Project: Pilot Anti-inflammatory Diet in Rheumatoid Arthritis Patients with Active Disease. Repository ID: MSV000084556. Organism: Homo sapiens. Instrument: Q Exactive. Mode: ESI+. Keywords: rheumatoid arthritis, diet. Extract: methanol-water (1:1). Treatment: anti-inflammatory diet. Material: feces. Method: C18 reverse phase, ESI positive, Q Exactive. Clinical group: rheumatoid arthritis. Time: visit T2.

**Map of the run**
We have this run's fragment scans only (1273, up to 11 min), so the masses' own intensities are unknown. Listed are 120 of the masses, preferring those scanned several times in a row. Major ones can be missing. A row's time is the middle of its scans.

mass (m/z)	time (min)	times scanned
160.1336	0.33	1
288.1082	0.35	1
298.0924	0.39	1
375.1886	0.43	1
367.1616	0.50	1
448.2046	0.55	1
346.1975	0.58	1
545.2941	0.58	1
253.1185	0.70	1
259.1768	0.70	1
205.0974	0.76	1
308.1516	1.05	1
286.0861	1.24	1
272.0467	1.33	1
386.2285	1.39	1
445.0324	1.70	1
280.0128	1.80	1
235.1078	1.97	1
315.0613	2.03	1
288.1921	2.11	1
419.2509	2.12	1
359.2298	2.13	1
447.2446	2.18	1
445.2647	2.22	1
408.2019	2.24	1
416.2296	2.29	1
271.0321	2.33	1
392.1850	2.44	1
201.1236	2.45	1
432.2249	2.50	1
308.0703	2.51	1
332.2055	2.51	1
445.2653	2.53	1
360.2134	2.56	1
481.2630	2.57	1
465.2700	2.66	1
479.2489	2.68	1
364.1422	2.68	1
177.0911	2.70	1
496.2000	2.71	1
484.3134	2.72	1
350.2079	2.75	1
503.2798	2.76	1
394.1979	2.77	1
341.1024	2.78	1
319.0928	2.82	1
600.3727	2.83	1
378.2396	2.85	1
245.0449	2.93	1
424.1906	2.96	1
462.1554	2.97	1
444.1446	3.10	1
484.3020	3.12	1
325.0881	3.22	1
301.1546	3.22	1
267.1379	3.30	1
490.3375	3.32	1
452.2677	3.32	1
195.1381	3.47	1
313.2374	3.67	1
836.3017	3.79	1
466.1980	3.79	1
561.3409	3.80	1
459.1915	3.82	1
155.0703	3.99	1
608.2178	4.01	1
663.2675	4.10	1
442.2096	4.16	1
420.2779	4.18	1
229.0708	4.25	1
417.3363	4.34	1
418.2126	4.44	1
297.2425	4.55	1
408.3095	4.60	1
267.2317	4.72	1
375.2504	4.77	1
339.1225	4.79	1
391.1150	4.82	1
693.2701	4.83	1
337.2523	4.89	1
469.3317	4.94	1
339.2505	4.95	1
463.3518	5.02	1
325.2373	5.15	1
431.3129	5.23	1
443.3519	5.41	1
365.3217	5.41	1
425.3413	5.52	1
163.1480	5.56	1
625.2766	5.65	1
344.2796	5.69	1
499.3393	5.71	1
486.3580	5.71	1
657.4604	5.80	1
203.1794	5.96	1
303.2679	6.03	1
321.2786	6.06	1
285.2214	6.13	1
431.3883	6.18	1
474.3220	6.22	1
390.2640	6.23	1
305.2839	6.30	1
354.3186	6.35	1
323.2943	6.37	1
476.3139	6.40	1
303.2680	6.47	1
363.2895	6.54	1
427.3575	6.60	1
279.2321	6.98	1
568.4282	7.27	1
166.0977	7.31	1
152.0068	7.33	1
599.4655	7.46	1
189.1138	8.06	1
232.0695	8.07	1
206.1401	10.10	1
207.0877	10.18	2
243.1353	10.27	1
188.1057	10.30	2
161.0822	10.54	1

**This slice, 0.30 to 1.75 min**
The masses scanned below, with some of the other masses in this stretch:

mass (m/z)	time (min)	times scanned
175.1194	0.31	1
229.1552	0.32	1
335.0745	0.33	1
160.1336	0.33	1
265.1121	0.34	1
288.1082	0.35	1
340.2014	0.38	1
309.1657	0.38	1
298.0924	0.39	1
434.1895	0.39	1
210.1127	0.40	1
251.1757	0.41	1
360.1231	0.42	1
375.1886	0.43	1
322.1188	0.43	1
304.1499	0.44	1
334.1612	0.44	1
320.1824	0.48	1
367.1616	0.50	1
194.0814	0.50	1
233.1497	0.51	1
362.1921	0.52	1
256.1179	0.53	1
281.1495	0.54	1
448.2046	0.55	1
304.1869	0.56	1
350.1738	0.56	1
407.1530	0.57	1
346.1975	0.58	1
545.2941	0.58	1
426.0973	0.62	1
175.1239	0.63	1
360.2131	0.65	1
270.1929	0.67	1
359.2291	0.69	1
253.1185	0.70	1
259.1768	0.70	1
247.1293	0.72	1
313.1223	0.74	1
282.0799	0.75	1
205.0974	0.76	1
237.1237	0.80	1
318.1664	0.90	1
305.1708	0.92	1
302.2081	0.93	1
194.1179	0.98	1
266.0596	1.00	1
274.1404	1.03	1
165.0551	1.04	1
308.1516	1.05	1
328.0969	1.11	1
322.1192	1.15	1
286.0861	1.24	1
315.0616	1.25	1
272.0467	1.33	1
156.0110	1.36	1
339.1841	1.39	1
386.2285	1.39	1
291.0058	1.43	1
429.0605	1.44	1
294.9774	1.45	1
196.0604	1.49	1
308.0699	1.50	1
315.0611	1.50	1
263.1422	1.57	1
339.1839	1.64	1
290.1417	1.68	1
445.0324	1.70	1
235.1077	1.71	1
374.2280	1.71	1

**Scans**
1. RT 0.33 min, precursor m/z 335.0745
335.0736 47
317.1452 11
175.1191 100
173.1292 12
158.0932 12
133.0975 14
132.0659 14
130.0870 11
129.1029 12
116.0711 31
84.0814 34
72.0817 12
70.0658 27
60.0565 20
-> Small ions: 133.0975 C5H13N2O2+, 132.0659 C5H10NO3+, 130.0870 C6H12NO2+, 129.1029 C6H13N2O+, 116.0711 C5H10NO2+, 84.0814 C5H10N+, 70.0658 C4H8N+.

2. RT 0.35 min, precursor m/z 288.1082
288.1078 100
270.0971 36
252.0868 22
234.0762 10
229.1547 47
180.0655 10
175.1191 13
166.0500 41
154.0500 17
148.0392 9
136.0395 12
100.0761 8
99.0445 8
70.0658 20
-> Ion C12H18NO7+, likely [M+H]+ of C12H17NO7; structure open. Likely class: Benzene and substituted derivatives.
Assigned peaks:
- 288.1078 C12H18NO7+ (precursor)
- 270.0971 C12H16NO6+
- 252.0868 C12H14NO5+
- 234.0762 C12H12NO4+
- 180.0655 C9H10NO3+
- 166.0500 C8H8NO3+
- 154.0500 C7H8NO3+
- 148.0392 C8H6NO2+
- 136.0395 C7H6NO2+
- 100.0761 C5H10NO+
- 99.0445 C5H7O2+
- 70.0658 C4H8N+

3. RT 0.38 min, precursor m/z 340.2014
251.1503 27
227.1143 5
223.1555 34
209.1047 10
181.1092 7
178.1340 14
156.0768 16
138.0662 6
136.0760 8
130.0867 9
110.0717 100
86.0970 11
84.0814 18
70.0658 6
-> Small ions: 156.0768 C6H10N3O2+, 138.0662 C6H8N3O+, 136.0760 C8H10NO+, 130.0867 C6H12NO2+, 110.0717 C5H8N3+, 86.0970 C5H12N+, 84.0814 C5H10N+, 70.0658 C4H8N+.

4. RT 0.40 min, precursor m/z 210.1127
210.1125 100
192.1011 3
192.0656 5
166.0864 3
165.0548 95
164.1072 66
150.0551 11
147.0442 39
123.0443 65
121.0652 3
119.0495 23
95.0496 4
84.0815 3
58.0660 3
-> Ion formula C11H16NO3+; adduct and structure open. Likely class: Carboxylic acids and derivatives.
Assigned peaks:
- 210.1125 C11H16NO3+ (precursor)
- 165.0548 C9H9O3+
- 164.1072 C10H14NO+
- 150.0551 C8H8NO2+
- 147.0442 C9H7O2+
- 123.0443 C7H7O2+
- 119.0495 C8H7O+
- 95.0496 C6H7O+

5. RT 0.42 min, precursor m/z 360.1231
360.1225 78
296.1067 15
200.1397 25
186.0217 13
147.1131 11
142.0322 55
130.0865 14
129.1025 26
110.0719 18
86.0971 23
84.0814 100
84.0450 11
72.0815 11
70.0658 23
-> Candidate ion formulas, none certain: C14H22N3O6S+ 0.27. Losses from the precursor: CH2O2 + H2O to 296.1067. Small ions: 147.1131 C6H15N2O2+, 130.0865 C6H12NO2+, 129.1025 C6H13N2O+, 86.0971 C5H12N+, 84.0814 C5H10N+, 84.0450 C4H6NO+, 72.0815 C4H10N+, 70.0658 C4H8N+.

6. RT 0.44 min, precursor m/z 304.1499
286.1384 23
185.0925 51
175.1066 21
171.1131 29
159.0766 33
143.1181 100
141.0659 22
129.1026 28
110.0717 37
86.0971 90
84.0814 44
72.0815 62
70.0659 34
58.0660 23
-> Ion C12H22N3O6+, likely [M+H]+ of C12H21N3O6; structure open.
Assigned peaks:
- 185.0925 C8H13N2O3+
- 171.1131 C8H15N2O2+
- 159.0766 C6H11N2O3+
- 143.1181 C7H15N2O+
- 141.0659 C6H9N2O2+
- 129.1026 C6H13N2O+
- 110.0717 C5H8N3+
- 86.0971 C5H12N+
- 84.0814 C5H10N+
- 72.0815 C4H10N+
- 70.0659 C4H8N+
- 58.0660 C3H8N+

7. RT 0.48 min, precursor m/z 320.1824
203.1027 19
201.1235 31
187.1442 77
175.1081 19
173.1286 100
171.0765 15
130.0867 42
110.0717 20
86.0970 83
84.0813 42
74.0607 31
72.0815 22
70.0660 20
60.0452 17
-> [M+H]+ of C13H25N3O6; a weak lead is Leu-Ser-Thr, CC(C)CC(N)C(=O)NC(CO)C(=O)NC(C(=O)O)C(C)O or something close to it. Likely class: Polypeptides.
Assigned peaks:
- 203.1027 C8H15N2O4+
- 201.1235 C9H17N2O3+
- 187.1442 C9H19N2O2+
- 175.1081 C7H15N2O3+
- 173.1286 C8H17N2O2+
- 171.0765 C7H11N2O3+
- 130.0867 C6H12NO2+
- 110.0717 C5H8N3+
- 86.0970 C5H12N+
- 84.0813 C5H10N+
- 74.0607 C3H8NO+
- 72.0815 C4H10N+
- 70.0660 C4H8N+
- 60.0452 C2H6NO+

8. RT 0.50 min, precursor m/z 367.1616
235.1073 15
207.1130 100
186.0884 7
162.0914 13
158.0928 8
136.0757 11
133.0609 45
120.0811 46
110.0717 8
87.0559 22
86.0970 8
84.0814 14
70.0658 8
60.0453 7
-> [M+H]+ of C16H22N4O6; a weak lead is Ser-Phe-Asn, NC(=O)CC(NC(=O)C(Cc1ccccc1)NC(=O)C(N)CO)C(=O)O or something close to it. Likely class: Polypeptides.
Assigned peaks:
- 235.1073 C12H15N2O3+
- 207.1130 C11H15N2O2+
- 186.0884 C7H12N3O3+
- 162.0914 C10H12NO+
- 158.0928 C6H12N3O2+
- 136.0757 C8H10NO+
- 133.0609 C4H9N2O3+
- 120.0811 C8H10N+
- 110.0717 C5H8N3+
- 87.0559 C3H7N2O+
- 86.0970 C5H12N+
- 84.0814 C5H10N+
- 70.0658 C4H8N+
- 60.0453 C2H6NO+

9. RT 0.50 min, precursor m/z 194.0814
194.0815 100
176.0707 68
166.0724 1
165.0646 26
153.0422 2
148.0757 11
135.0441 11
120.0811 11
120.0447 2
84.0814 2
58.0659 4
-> Ion C10H12NO3+, likely [M+H]+ of C10H11NO3; structure open.
Assigned peaks:
- 194.0815 C10H12NO3+ (precursor)
- 176.0707 C10H10NO2+
- 148.0757 C9H10NO+
- 135.0441 C8H7O2+
- 120.0811 C8H10N+
- 58.0659 C3H8N+

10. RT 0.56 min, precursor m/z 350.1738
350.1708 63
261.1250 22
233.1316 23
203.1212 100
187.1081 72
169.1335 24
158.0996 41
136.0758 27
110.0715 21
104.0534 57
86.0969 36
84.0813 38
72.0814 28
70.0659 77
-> Candidate ion formulas, none certain: C14H28N3O5S+ 0.17. Small ions: 136.0758 C8H10NO+, 110.0715 C5H8N3+, 86.0969 C5H12N+, 84.0813 C5H10N+, 72.0814 C4H10N+, 70.0659 C4H8N+.

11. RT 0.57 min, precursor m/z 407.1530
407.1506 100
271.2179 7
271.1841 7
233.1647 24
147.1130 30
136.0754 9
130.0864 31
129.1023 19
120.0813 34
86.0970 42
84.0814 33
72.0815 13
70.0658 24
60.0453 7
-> Small ions: 147.1130 C6H15N2O2+, 130.0864 C6H12NO2+, 129.1023 C6H13N2O+, 120.0813 C8H10N+, 86.0970 C5H12N+, 84.0814 C5H10N+, 72.0815 C4H10N+, 70.0658 C4H8N+.

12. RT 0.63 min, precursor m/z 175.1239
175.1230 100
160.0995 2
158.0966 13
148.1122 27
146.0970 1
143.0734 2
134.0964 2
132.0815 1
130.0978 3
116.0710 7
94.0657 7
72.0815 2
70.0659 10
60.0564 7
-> Ion C11H15N2+, likely [M+H]+ of C11H14N2; structure open.
Assigned peaks:
- 175.1230 C11H15N2+ (precursor)
- 158.0966 C11H12N+
- 148.1122 C10H14N+
- 146.0970 C10H12N+
- 134.0964 C9H12N+
- 132.0815 C9H10N+
- 94.0657 C6H8N+
- 72.0815 C4H10N+
- 70.0659 C4H8N+

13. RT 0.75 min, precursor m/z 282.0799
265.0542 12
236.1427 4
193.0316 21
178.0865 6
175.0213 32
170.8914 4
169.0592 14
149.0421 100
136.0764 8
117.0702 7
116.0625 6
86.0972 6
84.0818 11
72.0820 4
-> Candidate ion formulas, none certain: C13H16NO4S+ 0.86. If C13H16NO4S+: fragments: 265.0542 C13H13O4S+, 193.0316 C10H9O2S+, 178.0865 C10H12NO2+, 175.0213 C10H7OS+, 149.0421 C9H9S+, 136.0764 C8H10NO+, 117.0702 C9H9+, 86.0972 C5H12N+, 84.0818 C5H10N+. Losses from the precursor: NH3 to 265.0542.

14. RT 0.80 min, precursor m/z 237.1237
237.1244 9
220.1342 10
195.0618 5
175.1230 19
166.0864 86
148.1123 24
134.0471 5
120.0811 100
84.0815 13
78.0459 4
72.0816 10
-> Ion C12H17N2O3+, likely [M+H]+ of C12H16N2O3; structure open.
Assigned peaks:
- 237.1244 C12H17N2O3+ (precursor)
- 175.1230 C11H15N2+
- 166.0864 C9H12NO2+
- 148.1123 C10H14N+
- 120.0811 C8H10N+
- 84.0815 C5H10N+
- 72.0816 C4H10N+
Ranked candidates for C12H16N2O3 [M+H]+:
- Ala-phe, CC(N)C(=O)NC(Cc1ccccc1)C(=O)O (18%)
- something else (82%)

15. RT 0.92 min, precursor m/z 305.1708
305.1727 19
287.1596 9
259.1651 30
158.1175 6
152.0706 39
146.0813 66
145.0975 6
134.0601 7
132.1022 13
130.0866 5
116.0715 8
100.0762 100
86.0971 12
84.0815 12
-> Ion C13H25N2O6+, likely [M+H]+ of C13H24N2O6; structure open. Likely class: Carboxylic acids and derivatives.
Assigned peaks:
- 305.1727 C13H25N2O6+ (precursor)
- 259.1651 C12H23N2O4+
- 158.1175 C8H16NO2+
- 152.0706 C8H10NO2+
- 146.0813 C6H12NO3+
- 145.0975 C6H13N2O2+
- 134.0601 C8H8NO+
- 132.1022 C6H14NO2+
- 130.0866 C6H12NO2+
- 116.0715 C5H10NO2+
- 100.0762 C5H10NO+
- 86.0971 C5H12N+
- 84.0815 C5H10N+
Ranked candidates for C13H24N2O6 [M+H]+:
- CCC(C)C(NC(=O)C(NC(C)C(=O)O)C(C)O)C(=O)O (in silico) (5%)
- CCC(C)C(NC(=O)C(C)NC(C(=O)O)C(C)O)C(=O)O (in silico) (5%)
- something else (90%)

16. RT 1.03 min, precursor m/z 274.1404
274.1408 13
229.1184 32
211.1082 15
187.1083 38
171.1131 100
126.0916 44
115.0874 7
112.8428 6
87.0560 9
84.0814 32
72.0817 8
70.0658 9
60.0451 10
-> Ion C11H20N3O5+, likely [M+H]+ of C11H19N3O5; structure open. Likely class: Carboxylic acids and derivatives.
Assigned peaks:
- 274.1408 C11H20N3O5+ (precursor)
- 229.1184 C10H17N2O4+
- 211.1082 C10H15N2O3+
- 187.1083 C8H15N2O3+
- 171.1131 C8H15N2O2+
- 126.0916 C7H12NO+
- 115.0874 C5H11N2O+
- 87.0560 C3H7N2O+
- 84.0814 C5H10N+
- 72.0817 C4H10N+
- 70.0658 C4H8N+
- 60.0451 C2H6NO+

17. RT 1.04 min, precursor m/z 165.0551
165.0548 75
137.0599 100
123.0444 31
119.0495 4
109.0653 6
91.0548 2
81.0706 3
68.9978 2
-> Ion formula C9H9O3+; adduct and structure open.
Assigned peaks:
- 165.0548 C9H9O3+ (precursor)
- 137.0599 C8H9O2+
- 123.0444 C7H7O2+
- 109.0653 C7H9O+

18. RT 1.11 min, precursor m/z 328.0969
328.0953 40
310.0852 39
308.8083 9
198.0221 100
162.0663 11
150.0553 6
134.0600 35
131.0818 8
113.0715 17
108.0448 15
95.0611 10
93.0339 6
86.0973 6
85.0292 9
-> Ion C13H18N3O5S+, likely [M+H]+ of C13H17N3O5S; structure open. Likely class: Benzene and substituted derivatives.
Assigned peaks:
- 328.0953 C13H18N3O5S+ (precursor)
- 310.0852 C13H16N3O4S+
- 198.0221 C8H8NO3S+
- 162.0663 C8H8N3O+
- 150.0553 C8H8NO2+
- 134.0600 C8H8NO+
- 131.0818 C5H11N2O2+
- 113.0715 C5H9N2O+
- 108.0448 C6H6NO+
- 95.0611 C5H7N2+
- 93.0339 C6H5O+
- 86.0973 C5H12N+
- 85.0292 C4H5O2+
Ranked candidates for C13H17N3O5S [M+H]+:
- CC(=O)Nc1ccc(S(=O)(=O)NN=C(C)CCC(=O)O)cc1 (11%)
- something else (89%)

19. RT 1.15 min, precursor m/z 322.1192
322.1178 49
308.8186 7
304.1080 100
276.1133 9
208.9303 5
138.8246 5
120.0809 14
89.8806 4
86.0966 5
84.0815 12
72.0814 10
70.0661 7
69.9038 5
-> Ion C18H16N3O3+, likely [M+H]+ of C18H15N3O3; structure open.
Assigned peaks:
- 322.1178 C18H16N3O3+ (precursor)
- 304.1080 C18H14N3O2+
- 276.1133 C17H14N3O+
- 120.0809 C8H10N+
- 70.0661 C4H8N+
Ranked candidates for C18H15N3O3 [M+H]+:
- Brevianamide M, O=C1NC(O)c2nc3ccccc3c(=O)n2C1Cc1ccccc1 (50%)
- O=C1C2=C(C3=NCCc4c[nH]c1c43)C1(C=CC(=O)C3OC31)CCN2 (in silico) (5%)
- something else (45%)

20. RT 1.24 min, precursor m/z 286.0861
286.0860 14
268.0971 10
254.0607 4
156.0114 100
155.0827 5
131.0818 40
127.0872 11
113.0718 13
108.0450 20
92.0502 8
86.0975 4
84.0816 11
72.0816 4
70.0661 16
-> Tentative composition C11H16N3O4S+.
Assigned peaks:
- 286.0860 C11H16N3O4S+ (precursor)
- 156.0114 C6H6NO2S+
- 155.0827 C7H11N2O2+
- 131.0818 C5H11N2O2+
- 127.0872 C6H11N2O+
- 113.0718 C5H9N2O+
- 108.0450 C6H6NO+
- 92.0502 C6H6N+
- 86.0975 C5H12N+
- 84.0816 C5H10N+
- 70.0661 C4H8N+

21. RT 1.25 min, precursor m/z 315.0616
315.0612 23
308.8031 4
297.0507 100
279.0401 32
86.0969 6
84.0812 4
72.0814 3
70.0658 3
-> Tentative composition C15H11N2O6+.
Assigned peaks:
- 315.0612 C15H11N2O6+ (precursor)
- 297.0507 C15H9N2O5+

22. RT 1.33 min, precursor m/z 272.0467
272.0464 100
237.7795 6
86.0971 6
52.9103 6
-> Ion formula C11H11N3NaO2S+; adduct and structure open. Another ion of the same compound would help confirm this.

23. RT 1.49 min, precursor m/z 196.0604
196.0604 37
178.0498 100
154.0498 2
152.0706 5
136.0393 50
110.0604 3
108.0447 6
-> Ion formula C9H10NO4+; adduct and structure open.
Assigned peaks:
- 196.0604 C9H10NO4+ (precursor)
- 178.0498 C9H8NO3+
- 152.0706 C8H10NO2+
- 136.0393 C7H6NO2+
- 108.0447 C6H6NO+

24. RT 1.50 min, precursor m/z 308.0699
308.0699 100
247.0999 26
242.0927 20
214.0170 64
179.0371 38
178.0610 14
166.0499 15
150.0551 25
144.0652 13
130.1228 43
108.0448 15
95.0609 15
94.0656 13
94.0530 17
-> Ion C13H14N3O4S+, likely [M+H]+ of C13H13N3O4S; structure open. This scan alone may not settle the call.
Assigned peaks:
- 308.0699 C13H14N3O4S+ (precursor)
- 242.0927 C13H12N3O2+
- 214.0170 C8H8NO4S+
- 178.0610 C8H8N3O2+
- 166.0499 C8H8NO3+
- 150.0551 C8H8NO2+
- 144.0652 C6H10NO3+
- 108.0448 C6H6NO+
- 95.0609 C5H7N2+
- 94.0656 C6H8N+
- 94.0530 C5H6N2+•
Ranked candidates for C13H13N3O4S [M+H]+:
- O=C(CO)Nc1ccc(S(=O)(=O)Nc2ccccn2)cc1 (in silico) (20%)
- something else (80%)

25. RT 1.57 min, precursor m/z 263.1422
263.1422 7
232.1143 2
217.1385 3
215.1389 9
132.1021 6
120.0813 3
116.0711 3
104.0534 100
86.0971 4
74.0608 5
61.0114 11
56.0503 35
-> Ion C11H23N2O3S+, likely [M+H]+ of C11H22N2O3S; structure open. Likely class: Carboxylic acids and derivatives.
Assigned peaks:
- 263.1422 C11H23N2O3S+ (precursor)
- 215.1389 C10H19N2O3+
- 132.1021 C6H14NO2+
- 104.0534 C4H10NS+
- 86.0971 C5H12N+
- 74.0608 C3H8NO+
- 61.0114 C2H5S+
- 56.0503 C3H6N+

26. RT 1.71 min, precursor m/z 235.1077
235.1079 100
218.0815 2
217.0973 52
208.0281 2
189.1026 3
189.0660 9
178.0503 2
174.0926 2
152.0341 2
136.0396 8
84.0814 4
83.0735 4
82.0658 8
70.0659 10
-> Ion C12H15N2O3+, likely [M+H]+ of C12H14N2O3; structure open.
Assigned peaks:
- 235.1079 C12H15N2O3+ (precursor)
- 217.0973 C12H13N2O2+
- 189.1026 C11H13N2O+
- 189.0660 C10H9N2O2+
- 136.0396 C7H6NO2+
- 84.0814 C5H10N+
- 82.0658 C5H8N+
- 70.0659 C4H8N+
Ranked candidates for C12H14N2O3 [M+H]+:
- Kleboxymycin, O=C1c2cccc(O)c2NC(O)C2CCCN12 (27%)
- O=C(O)c1ccc(O)c(NC=C2CCCN2)c1 (in silico) (6%)
- something else (67%)

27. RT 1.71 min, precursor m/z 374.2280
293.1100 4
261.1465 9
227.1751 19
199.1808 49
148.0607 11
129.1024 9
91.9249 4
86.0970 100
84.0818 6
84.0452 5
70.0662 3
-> [M+H]+ of C17H31N3O6; a weak lead is Ile-Ile-Glu, CCC(C)C(N)C(=O)NC(C(=O)NC(CCC(=O)O)C(=O)O)C(C)CC or something close to it.
Assigned peaks:
- 227.1751 C12H23N2O2+
- 199.1808 C11H23N2O+
- 148.0607 C5H10NO4+
- 129.1024 C6H13N2O+
- 86.0970 C5H12N+
- 84.0818 C5H10N+
- 84.0452 C4H6NO+
Ranked candidates for C17H31N3O6 [M+H]+:
- Ile-Ile-Glu, CCC(C)C(N)C(=O)NC(C(=O)NC(CCC(=O)O)C(=O)O)C(C)CC (17%)
- Leu-Leu-Glu, CC(C)CC(N)C(=O)NC(CC(C)C)C(=O)NC(CCC(=O)O)C(=O)O (10%)
- Ile-Leu-Glu, CCC(C)C(N)C(=O)NC(CC(C)C)C(=O)NC(CCC(=O)O)C(=O)O (7%)
- Leu-Ile-Glu, CCC(C)C(NC(=O)C(N)CC(C)C)C(=O)NC(CCC(=O)O)C(=O)O (5%)
- something else (61%)

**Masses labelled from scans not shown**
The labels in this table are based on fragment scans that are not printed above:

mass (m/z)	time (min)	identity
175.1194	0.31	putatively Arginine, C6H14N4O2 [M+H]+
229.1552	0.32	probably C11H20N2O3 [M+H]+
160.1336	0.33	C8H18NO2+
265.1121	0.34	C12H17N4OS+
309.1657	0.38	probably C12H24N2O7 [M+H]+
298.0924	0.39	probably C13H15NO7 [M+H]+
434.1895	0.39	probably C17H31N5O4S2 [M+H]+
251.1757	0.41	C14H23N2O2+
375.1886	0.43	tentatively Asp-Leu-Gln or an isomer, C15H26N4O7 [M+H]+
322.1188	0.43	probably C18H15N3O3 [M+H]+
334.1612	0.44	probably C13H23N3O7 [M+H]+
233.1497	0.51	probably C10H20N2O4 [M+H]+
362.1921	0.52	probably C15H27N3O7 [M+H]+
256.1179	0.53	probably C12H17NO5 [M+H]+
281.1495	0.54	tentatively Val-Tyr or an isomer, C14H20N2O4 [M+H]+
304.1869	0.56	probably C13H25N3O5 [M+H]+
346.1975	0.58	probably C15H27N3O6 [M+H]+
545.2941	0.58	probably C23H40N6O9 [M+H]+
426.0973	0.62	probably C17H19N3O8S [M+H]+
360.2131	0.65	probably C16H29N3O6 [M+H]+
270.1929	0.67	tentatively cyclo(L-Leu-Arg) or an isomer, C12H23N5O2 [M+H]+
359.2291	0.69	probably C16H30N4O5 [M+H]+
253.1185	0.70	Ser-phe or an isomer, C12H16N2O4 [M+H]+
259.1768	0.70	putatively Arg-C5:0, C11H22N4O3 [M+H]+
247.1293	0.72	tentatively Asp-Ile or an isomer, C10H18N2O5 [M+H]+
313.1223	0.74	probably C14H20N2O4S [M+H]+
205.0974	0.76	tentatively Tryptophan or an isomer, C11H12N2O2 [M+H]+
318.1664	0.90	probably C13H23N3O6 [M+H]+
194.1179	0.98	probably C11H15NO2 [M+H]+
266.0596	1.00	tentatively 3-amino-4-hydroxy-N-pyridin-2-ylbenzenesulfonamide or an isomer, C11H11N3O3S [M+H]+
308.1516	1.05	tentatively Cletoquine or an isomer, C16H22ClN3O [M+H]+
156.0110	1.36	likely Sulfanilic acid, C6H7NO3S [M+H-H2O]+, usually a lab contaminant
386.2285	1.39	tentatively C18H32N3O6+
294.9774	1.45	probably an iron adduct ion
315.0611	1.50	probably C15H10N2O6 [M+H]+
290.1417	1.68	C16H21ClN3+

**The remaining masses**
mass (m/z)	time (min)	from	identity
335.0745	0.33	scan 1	not assigned
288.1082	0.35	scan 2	probably C12H17NO7 [M+H]+
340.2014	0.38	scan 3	not assigned
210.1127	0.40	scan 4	C11H16NO3+
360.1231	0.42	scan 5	not assigned
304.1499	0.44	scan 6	probably C12H21N3O6 [M+H]+
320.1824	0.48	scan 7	tentatively Leu-Ser-Thr or an isomer, C13H25N3O6 [M+H]+
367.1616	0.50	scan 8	tentatively Ser-Phe-Asn or an isomer, C16H22N4O6 [M+H]+
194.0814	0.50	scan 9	probably C10H11NO3 [M+H]+
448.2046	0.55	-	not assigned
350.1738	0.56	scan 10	not assigned
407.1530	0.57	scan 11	not assigned
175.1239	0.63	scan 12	probably C11H14N2 [M+H]+
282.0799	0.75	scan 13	not assigned
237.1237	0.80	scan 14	probably C12H16N2O3 [M+H]+
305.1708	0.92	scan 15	probably C13H24N2O6 [M+H]+
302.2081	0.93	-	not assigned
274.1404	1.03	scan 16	probably C11H19N3O5 [M+H]+
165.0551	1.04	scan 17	C9H9O3+
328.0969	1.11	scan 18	probably C13H17N3O5S [M+H]+
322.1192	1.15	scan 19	probably C18H15N3O3 [M+H]+
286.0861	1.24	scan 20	tentatively C11H16N3O4S+
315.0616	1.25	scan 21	tentatively C15H11N2O6+
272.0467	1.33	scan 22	probably C11H11N3NaO2S+
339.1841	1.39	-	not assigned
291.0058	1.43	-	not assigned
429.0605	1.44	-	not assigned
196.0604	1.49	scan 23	C9H10NO4+
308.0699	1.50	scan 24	probably C13H13N3O4S [M+H]+
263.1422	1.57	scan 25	probably C11H22N2O3S [M+H]+
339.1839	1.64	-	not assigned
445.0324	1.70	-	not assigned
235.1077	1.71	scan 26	probably C12H14N2O3 [M+H]+
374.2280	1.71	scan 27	tentatively Ile-Ile-Glu or an isomer, C17H31N3O6 [M+H]+